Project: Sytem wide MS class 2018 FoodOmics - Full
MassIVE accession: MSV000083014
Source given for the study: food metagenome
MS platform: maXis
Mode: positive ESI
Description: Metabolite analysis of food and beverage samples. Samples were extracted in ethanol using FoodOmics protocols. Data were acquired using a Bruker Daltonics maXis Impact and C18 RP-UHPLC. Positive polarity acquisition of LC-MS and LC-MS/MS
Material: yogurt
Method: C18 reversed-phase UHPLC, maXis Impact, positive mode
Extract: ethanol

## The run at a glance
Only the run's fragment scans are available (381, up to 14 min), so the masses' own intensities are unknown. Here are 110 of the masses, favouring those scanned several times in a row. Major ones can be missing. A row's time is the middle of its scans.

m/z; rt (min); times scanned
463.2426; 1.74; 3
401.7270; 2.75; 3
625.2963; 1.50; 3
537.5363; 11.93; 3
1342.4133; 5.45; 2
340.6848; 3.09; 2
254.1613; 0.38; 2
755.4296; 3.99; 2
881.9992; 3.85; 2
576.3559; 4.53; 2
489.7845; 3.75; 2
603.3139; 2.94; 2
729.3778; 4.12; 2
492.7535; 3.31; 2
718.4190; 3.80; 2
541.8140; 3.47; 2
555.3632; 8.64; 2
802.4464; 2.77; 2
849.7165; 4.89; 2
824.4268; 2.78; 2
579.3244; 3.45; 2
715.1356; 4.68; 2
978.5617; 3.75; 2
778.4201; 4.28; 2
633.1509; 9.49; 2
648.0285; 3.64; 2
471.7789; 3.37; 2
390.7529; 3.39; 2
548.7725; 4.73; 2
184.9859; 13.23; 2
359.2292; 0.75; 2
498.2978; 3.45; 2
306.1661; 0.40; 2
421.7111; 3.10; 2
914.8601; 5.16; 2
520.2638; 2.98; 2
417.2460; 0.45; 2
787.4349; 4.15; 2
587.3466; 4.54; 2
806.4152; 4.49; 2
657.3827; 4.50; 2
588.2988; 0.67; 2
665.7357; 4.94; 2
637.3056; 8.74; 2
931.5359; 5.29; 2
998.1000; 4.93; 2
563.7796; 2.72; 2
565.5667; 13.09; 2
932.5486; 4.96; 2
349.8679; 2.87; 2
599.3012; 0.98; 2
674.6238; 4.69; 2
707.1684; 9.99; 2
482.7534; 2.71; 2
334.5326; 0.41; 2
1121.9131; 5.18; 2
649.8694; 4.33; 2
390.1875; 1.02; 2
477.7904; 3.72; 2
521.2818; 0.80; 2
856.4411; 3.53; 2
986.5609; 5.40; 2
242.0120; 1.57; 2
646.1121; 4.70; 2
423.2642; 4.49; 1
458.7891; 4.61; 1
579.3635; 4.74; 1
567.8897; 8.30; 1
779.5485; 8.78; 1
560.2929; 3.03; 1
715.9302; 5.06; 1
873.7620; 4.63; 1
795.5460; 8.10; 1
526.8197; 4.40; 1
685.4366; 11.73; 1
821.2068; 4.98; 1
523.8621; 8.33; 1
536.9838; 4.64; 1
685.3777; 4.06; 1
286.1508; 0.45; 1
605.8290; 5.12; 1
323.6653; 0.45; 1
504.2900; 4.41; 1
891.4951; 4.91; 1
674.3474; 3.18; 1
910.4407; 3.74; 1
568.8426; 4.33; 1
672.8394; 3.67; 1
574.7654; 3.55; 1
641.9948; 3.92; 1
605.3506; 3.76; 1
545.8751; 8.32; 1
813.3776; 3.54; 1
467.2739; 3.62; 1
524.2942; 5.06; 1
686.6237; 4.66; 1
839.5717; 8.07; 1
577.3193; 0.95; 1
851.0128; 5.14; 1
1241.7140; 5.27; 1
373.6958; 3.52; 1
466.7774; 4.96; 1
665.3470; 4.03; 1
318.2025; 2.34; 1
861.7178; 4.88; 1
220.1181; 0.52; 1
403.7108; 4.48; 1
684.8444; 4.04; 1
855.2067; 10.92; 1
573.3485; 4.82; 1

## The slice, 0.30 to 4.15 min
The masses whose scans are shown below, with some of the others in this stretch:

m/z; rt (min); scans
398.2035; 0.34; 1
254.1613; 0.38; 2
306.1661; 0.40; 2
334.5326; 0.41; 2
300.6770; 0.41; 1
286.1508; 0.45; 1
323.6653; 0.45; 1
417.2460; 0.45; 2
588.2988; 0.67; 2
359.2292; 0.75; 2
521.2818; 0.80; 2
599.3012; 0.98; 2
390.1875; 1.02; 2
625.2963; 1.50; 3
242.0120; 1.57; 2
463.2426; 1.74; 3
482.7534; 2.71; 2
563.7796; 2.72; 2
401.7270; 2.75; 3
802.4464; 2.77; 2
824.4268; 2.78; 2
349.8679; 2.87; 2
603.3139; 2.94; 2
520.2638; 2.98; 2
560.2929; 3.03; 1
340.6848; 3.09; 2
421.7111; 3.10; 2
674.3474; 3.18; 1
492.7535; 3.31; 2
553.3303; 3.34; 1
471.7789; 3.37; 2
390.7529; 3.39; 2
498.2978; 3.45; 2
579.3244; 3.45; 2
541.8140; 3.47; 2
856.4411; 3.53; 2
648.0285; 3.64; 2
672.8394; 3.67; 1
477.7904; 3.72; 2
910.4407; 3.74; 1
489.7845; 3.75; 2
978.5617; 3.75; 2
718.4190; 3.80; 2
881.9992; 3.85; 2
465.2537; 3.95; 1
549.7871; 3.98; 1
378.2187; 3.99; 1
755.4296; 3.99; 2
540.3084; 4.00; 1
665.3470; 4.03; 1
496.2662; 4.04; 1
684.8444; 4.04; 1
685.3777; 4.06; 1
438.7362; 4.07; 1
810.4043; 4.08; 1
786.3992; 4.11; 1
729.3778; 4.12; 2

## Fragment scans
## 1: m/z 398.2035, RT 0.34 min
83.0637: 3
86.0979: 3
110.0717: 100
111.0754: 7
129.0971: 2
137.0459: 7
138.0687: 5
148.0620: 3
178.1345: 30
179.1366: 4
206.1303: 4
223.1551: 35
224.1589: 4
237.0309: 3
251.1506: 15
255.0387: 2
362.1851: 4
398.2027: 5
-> Tentatively CCC(C)C(NC(=O)C(N)Cc1cnc[nH]1)C(=O)NC(CCC(=O)O)C(=O)O or a related isomer (C17H27N5O6, [M+H]+).
Possible structures for C17H27N5O6 [M+H]+ (probability): 0.40 CCC(C)C(NC(=O)C(N)Cc1cnc[nH]1)C(=O)NC(CCC(=O)O)C(=O)O; 0.08 CC(C)CC(NC(=O)C(N)Cc1cnc[nH]1)C(=O)NC(CCC(=O)O)C(=O)O; 0.52 other
Fragment ions: 110.0717: C5H8N3+; 178.1345: C10H16N3+; 206.1303: C11H16N3O+ loss of C6H12N2O5; 362.1851: C17H24N5O4+ loss of 2 H2O; 398.2027: C17H28N5O6+ (precursor)

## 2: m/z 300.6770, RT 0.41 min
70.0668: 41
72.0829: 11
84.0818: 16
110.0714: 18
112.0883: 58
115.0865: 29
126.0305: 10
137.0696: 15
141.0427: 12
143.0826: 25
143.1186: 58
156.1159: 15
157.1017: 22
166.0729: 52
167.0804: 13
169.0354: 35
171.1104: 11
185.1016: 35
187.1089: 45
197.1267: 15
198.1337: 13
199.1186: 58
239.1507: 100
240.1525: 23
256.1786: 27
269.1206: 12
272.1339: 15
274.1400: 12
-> Small ions: 84.0818 C5H10N+. Commonly read as 84.0818 (lysine or pipecolate immonium), though other structures fit.

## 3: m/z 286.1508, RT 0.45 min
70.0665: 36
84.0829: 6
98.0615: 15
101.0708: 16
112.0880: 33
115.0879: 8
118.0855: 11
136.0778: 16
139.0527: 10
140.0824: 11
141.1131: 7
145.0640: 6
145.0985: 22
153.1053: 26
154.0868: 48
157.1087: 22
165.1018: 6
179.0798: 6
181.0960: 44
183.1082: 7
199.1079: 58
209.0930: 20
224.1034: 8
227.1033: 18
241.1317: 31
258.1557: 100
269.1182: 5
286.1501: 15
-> The ion is C11H20N5O4+. Likely class: Carboxylic acids and derivatives.
Possible structures for C11H19N5O4 [M+H]+ (probability): 0.26 cyclo(L-arginyl-glutamyl), N=C(N)NCCCC1NC(=O)C(CCC(=O)O)NC1=O; 0.74 other
Fragment ions: 70.0665: C4H8N+; 98.0615: C5H8NO+ loss of C6H12N4O3; 101.0708: C4H9N2O+ loss of C7H11N3O3; 112.0880: C5H10N3+ loss of C6H10N2O4; 115.0879: C5H11N2O+ loss of C6H9N3O3; 140.0824: C6H10N3O+ loss of C5H10N2O3; 145.0985: C6H13N2O2+ loss of C5H7N3O2; 154.0868: C8H12NO2+ loss of C3H8N4O2; 157.1087: C6H13N4O+ loss of C5H7NO3; 181.0960: C7H11N5O+•; 199.1079: C9H15N2O3+ loss of C2H5N3O; 209.0930: C10H13N2O3+ loss of CH7N3O; 224.1034: C10H14N3O3+ loss of CH6N2O; 227.1033: C10H15N2O4+ loss of CH5N3; 241.1317: C10H17N4O3+ loss of CH3NO; 286.1501: C11H20N5O4+ (precursor)

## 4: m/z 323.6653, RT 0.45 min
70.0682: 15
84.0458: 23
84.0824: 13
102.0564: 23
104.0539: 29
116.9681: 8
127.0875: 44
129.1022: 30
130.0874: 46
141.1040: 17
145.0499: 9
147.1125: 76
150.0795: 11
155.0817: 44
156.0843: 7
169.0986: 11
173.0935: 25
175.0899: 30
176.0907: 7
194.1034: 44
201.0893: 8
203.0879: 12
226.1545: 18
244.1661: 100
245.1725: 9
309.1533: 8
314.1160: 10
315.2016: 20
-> Small ions: 102.0564 C4H8NO2+, 84.0458 C4H6NO+. Commonly read as 84.0458 (glutamate or glutamine fragment), though other structures fit.

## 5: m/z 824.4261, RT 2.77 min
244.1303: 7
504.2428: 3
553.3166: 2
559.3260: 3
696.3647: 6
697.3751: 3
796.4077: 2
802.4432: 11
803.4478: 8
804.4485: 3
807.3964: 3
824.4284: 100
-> The ion is C38H59N9NaO10+. Another ion of the same compound would help confirm this.

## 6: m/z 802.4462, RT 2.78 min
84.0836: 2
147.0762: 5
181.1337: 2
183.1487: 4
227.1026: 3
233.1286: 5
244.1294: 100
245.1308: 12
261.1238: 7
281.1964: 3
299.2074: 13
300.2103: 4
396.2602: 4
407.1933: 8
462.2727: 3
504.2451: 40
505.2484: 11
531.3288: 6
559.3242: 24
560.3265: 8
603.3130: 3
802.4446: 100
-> Tentatively CC(NC(=O)C(N)CCCCN)C(=O)NC(C(=O)N1CCCC1C(=O)NC(Cc1ccc(O)cc1)C(=O)N1CCCC1C(=O)NC(CCC(N)=O)C(=O)O)C(C)C or a related isomer (C38H59N9O10, [M+H]+). Likely class: Carboxylic acids and derivatives.
Fragment ions: 233.1286: C13H17N2O2+; 244.1294: C10H18N3O4+; 261.1238: C14H17N2O3+; 802.4446: C38H60N9O10+ (precursor)

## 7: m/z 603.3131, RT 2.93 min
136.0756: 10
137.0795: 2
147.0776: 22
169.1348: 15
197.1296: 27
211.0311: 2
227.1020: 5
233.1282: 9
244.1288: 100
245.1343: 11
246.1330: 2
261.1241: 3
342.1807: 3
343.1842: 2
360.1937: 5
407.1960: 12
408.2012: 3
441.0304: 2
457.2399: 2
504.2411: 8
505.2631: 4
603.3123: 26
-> Likely CC(C)C(N)C(=O)N1CCCC1C(=O)NC(Cc1ccc(O)cc1)C(=O)N1CCCC1C(=O)NC(CCC(N)=O)C(=O)O or a close isomer (C29H42N6O8, [M+H]+).
Fragment ions: 136.0756: C8H10NO+; 147.0776: C5H11N2O3+; 169.1348: C9H17N2O+; 197.1296: C10H17N2O2+; 244.1288: C8H16N6O3+•; 360.1937: C19H26N3O4+; 603.3123: C29H43N6O8+ (precursor)

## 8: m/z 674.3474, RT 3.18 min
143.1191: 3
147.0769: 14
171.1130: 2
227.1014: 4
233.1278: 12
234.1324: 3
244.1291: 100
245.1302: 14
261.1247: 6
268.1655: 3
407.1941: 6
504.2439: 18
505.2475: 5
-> Tentatively CC(N)C(=O)NC(C(=O)N1CCCC1C(=O)NC(Cc1ccc(O)cc1)C(=O)N1CCCC1C(=O)NC(CCC(N)=O)C(=O)O)C(C)C or a related isomer (C32H47N7O9, [M+H]+).
Fragment ions: 147.0769: C5H11N2O3+; 261.1247: C14H17N2O3+; 407.1941: C19H27N4O6+; 504.2439: C19H34N7O9+ loss of C13H14

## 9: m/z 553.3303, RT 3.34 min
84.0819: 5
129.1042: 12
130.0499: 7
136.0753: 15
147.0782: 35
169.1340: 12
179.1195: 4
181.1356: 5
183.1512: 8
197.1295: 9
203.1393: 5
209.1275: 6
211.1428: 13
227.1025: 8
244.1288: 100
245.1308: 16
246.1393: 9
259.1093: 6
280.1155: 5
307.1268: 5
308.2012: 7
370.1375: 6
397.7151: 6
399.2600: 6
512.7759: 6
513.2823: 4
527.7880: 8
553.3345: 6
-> Small ions: 130.0499 C5H8NO3+, 84.0819 C5H10N+.

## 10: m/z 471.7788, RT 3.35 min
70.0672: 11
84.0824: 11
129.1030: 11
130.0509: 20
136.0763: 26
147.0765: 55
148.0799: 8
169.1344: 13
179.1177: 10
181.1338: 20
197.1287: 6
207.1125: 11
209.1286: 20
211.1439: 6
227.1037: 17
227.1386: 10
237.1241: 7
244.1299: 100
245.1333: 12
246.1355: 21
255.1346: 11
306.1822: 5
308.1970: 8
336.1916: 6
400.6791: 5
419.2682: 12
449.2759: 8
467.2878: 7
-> Small ions: 147.0765 C5H11N2O3+, 130.0509 C5H8NO3+.

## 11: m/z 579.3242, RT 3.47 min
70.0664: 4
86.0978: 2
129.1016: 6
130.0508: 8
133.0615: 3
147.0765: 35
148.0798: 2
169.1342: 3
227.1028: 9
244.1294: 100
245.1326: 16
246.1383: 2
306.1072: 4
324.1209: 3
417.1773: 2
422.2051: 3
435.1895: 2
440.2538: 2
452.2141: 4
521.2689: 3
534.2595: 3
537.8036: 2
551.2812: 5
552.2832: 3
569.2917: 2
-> Small ions: 147.0765 C5H11N2O3+, 130.0508 C5H8NO3+.

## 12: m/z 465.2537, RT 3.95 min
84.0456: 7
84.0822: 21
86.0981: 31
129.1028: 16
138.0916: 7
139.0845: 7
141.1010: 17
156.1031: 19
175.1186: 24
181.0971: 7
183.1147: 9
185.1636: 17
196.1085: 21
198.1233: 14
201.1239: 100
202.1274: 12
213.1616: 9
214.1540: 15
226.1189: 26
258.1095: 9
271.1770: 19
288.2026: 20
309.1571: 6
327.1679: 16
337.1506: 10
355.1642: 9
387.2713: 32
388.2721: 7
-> Small ions: 156.1031 C8H14NO2+, 84.0456 C4H6NO+.

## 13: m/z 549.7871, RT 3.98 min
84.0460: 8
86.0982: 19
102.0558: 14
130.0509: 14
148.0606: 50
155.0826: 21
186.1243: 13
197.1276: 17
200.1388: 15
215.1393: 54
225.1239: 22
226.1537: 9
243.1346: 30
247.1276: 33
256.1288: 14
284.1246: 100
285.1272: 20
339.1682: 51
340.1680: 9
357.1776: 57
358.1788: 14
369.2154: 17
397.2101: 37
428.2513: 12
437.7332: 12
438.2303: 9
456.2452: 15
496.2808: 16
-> Small ions: 130.0509 C5H8NO3+, 102.0558 C4H8NO2+.

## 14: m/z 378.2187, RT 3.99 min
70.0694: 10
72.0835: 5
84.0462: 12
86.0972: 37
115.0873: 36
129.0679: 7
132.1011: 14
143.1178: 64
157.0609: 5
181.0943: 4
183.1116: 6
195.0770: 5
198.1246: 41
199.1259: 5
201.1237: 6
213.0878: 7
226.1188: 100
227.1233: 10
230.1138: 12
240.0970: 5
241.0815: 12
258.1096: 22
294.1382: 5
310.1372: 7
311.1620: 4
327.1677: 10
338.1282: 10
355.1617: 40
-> Small ions: 115.0873 C5H11N2O+, 86.0972 C5H12N+. Commonly read as 86.0972 (leucine or isoleucine immonium), though other structures fit.

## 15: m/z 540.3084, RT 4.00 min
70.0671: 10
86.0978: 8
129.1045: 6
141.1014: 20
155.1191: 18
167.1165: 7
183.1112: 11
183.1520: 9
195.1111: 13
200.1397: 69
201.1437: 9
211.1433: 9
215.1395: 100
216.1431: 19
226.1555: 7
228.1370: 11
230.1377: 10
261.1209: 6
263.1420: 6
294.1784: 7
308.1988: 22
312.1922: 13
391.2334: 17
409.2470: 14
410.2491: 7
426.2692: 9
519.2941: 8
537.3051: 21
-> Small ions: 155.1191 C8H15N2O+, 86.0978 C5H12N+.

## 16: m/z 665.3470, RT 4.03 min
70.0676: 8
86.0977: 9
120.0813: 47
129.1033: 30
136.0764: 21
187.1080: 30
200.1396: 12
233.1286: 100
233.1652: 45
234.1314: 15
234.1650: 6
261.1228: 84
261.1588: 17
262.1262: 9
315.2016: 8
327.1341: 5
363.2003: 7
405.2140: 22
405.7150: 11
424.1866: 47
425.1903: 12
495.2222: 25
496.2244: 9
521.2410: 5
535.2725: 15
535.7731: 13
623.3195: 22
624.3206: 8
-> Small ions: 129.1033 C6H13N2O+, 120.0813 C8H10N+, 86.0977 C5H12N+. Commonly read as 120.0813 (phenylalanine immonium), though other structures fit.

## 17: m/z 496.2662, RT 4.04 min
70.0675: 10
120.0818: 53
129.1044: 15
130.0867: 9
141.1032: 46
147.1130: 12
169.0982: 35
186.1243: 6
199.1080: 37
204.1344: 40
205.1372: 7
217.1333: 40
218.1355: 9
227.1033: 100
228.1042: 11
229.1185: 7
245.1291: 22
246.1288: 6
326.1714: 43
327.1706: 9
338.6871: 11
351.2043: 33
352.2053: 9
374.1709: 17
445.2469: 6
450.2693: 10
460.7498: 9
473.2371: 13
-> Small ions: 147.1130 C6H15N2O2+, 141.1032 C7H13N2O+, 120.0818 C8H10N+. Commonly read as 120.0818 (phenylalanine immonium), though other structures fit.

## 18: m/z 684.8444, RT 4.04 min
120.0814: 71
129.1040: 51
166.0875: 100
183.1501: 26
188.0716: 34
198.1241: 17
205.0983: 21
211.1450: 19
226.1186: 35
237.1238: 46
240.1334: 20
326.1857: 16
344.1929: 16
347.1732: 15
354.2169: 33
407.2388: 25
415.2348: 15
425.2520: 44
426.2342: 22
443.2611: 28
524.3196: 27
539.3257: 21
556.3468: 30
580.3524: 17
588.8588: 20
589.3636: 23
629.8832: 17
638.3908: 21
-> Small ions: 120.0814 C8H10N+. Commonly read as 120.0814 (phenylalanine immonium), though other structures fit.

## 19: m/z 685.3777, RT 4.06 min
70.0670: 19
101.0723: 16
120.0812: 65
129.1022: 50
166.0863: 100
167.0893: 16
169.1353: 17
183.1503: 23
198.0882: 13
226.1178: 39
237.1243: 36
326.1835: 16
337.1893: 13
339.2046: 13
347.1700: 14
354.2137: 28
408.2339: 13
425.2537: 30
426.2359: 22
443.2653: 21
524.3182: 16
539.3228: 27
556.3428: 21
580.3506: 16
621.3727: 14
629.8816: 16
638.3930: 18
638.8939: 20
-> Precursor loses C6H10O4 to 539.3228. Small ions: 169.1353 C9H17N2O+, 120.0812 C8H10N+, 101.0723 C4H9N2O+. Commonly read as 120.0812 (phenylalanine immonium), though other structures fit.

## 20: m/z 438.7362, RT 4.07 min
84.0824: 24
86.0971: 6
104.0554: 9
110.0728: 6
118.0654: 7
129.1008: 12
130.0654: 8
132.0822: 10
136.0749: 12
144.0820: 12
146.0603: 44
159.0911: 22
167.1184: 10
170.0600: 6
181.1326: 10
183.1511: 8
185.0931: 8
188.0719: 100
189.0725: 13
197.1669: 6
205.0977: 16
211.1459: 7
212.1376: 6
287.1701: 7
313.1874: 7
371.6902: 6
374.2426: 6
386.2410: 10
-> Small ions: 144.0820 C10H10N+, 132.0822 C9H10N+, 130.0654 C9H8N+, 118.0654 C8H8N+, 86.0971 C5H12N+.

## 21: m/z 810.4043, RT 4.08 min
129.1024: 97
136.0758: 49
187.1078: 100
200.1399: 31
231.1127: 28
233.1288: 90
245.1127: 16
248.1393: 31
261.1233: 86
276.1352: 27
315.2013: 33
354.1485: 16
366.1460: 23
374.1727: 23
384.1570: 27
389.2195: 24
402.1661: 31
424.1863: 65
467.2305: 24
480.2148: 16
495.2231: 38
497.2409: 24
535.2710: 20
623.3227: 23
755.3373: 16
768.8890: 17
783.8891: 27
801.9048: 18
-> Best ion formula, uncertain: C40H56N7O11+.
Fragment ions: 129.1024: C6H13N2O+; 136.0758: C8H10NO+; 187.1078: C8H15N2O3+; 200.1399: C9H18N3O2+; 233.1288: C13H17N2O2+; 245.1127: C8H15N5O4+•; 276.1352: C14H18N3O3+; 315.2013: C9H27N6O6+; 480.2148: C26H30N3O6+

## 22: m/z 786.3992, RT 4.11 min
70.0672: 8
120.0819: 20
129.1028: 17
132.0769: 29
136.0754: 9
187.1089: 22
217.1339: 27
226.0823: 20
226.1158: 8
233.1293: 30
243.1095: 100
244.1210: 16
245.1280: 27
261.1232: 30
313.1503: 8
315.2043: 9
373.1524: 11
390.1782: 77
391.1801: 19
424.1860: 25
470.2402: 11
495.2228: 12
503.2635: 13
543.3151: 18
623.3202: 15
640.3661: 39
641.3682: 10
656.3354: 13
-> Best ion formula, uncertain: C36H57N7NaO11+. Another ion of the same compound would help confirm this.
Fragment ions: 120.0819: C8H10N+; 129.1028: C6H13N2O+; 132.0769: C4H10N3O2+; 187.1089: C8H15N2O3+; 217.1339: C13H17N2O+; 226.1158: C5H16N5O5+; 233.1293: C13H17N2O2+; 244.1210: C12H14N5O+; 245.1280: C12H18N2NaO2+; 656.3354: C33H46N5O9+

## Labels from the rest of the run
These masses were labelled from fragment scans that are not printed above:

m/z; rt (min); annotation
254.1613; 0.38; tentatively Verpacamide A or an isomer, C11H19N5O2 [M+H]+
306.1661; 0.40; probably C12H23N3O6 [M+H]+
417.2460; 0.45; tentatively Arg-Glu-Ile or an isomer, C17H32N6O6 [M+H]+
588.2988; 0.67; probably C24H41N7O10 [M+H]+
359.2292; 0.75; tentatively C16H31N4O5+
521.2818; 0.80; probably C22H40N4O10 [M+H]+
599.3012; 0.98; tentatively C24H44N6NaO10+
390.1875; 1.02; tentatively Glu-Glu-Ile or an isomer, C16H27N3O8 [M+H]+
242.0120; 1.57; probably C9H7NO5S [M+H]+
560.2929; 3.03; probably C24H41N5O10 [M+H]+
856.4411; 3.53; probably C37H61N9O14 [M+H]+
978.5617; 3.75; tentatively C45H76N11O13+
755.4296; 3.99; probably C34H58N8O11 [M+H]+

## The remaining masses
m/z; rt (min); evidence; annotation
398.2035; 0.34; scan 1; tentatively CCC(C)C(NC(=O)C(N)Cc1cnc[nH]1)C(=O)NC(CCC(=O)O)C(=O)O or an isomer, C17H27N5O6 [M+H]+
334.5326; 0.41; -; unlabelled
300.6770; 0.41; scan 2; unlabelled
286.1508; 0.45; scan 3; C11H20N5O4+
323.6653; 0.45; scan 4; unlabelled
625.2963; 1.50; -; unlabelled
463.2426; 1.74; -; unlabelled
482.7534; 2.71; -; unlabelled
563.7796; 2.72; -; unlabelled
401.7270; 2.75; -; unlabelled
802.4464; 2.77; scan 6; tentatively CC(NC(=O)C(N)CCCCN)C(=O)NC(C(=O)N1CCCC1C(=O)NC(Cc1ccc(O)cc1)C(=O)N1CCCC1C(=O)NC(CCC(N)=O)C(=O)O)C(C)C or an isomer, C38H59N9O10 [M+H]+
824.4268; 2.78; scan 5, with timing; probably [M+Na]+ of the molecule that gives 802.4464 (C38H59N9O10)
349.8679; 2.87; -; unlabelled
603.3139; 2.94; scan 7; likely CC(C)C(N)C(=O)N1CCCC1C(=O)NC(Cc1ccc(O)cc1)C(=O)N1CCCC1C(=O)NC(CCC(N)=O)C(=O)O or an isomer, C29H42N6O8 [M+H]+
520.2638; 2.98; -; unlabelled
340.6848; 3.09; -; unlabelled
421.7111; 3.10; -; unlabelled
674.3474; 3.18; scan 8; tentatively CC(N)C(=O)NC(C(=O)N1CCCC1C(=O)NC(Cc1ccc(O)cc1)C(=O)N1CCCC1C(=O)NC(CCC(N)=O)C(=O)O)C(C)C or an isomer, C32H47N7O9 [M+H]+
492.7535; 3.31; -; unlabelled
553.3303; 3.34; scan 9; unlabelled
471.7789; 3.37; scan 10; unlabelled
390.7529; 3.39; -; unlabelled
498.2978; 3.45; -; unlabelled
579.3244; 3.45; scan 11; unlabelled
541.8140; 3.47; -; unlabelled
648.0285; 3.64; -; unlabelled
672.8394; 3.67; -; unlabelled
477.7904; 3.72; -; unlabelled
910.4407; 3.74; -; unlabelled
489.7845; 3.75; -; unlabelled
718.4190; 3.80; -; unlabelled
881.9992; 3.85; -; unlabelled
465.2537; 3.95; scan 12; unlabelled
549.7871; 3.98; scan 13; unlabelled
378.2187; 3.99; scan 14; unlabelled
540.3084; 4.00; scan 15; unlabelled
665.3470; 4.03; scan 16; unlabelled
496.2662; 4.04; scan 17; unlabelled
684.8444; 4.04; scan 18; unlabelled
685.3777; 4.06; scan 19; unlabelled
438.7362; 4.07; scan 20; unlabelled
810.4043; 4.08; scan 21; tentatively C40H56N7O11+
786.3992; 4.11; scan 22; tentatively C36H57N7NaO11+
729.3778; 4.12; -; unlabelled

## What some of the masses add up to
- At 2.77 min, 2 masses probably come from one molecule, tentatively CC(NC(=O)C(N)CCCCN)C(=O)NC(C(=O)N1CCCC1C(=O)NC(Cc1ccc(O)cc1)C(=O)N1CCCC1C(=O)NC(CCC(N)=O)C(=O)O)C(C)C or an isomer (C38H59N9O10): 802.4464 [M+H]+ and 824.4268 [M+Na]+.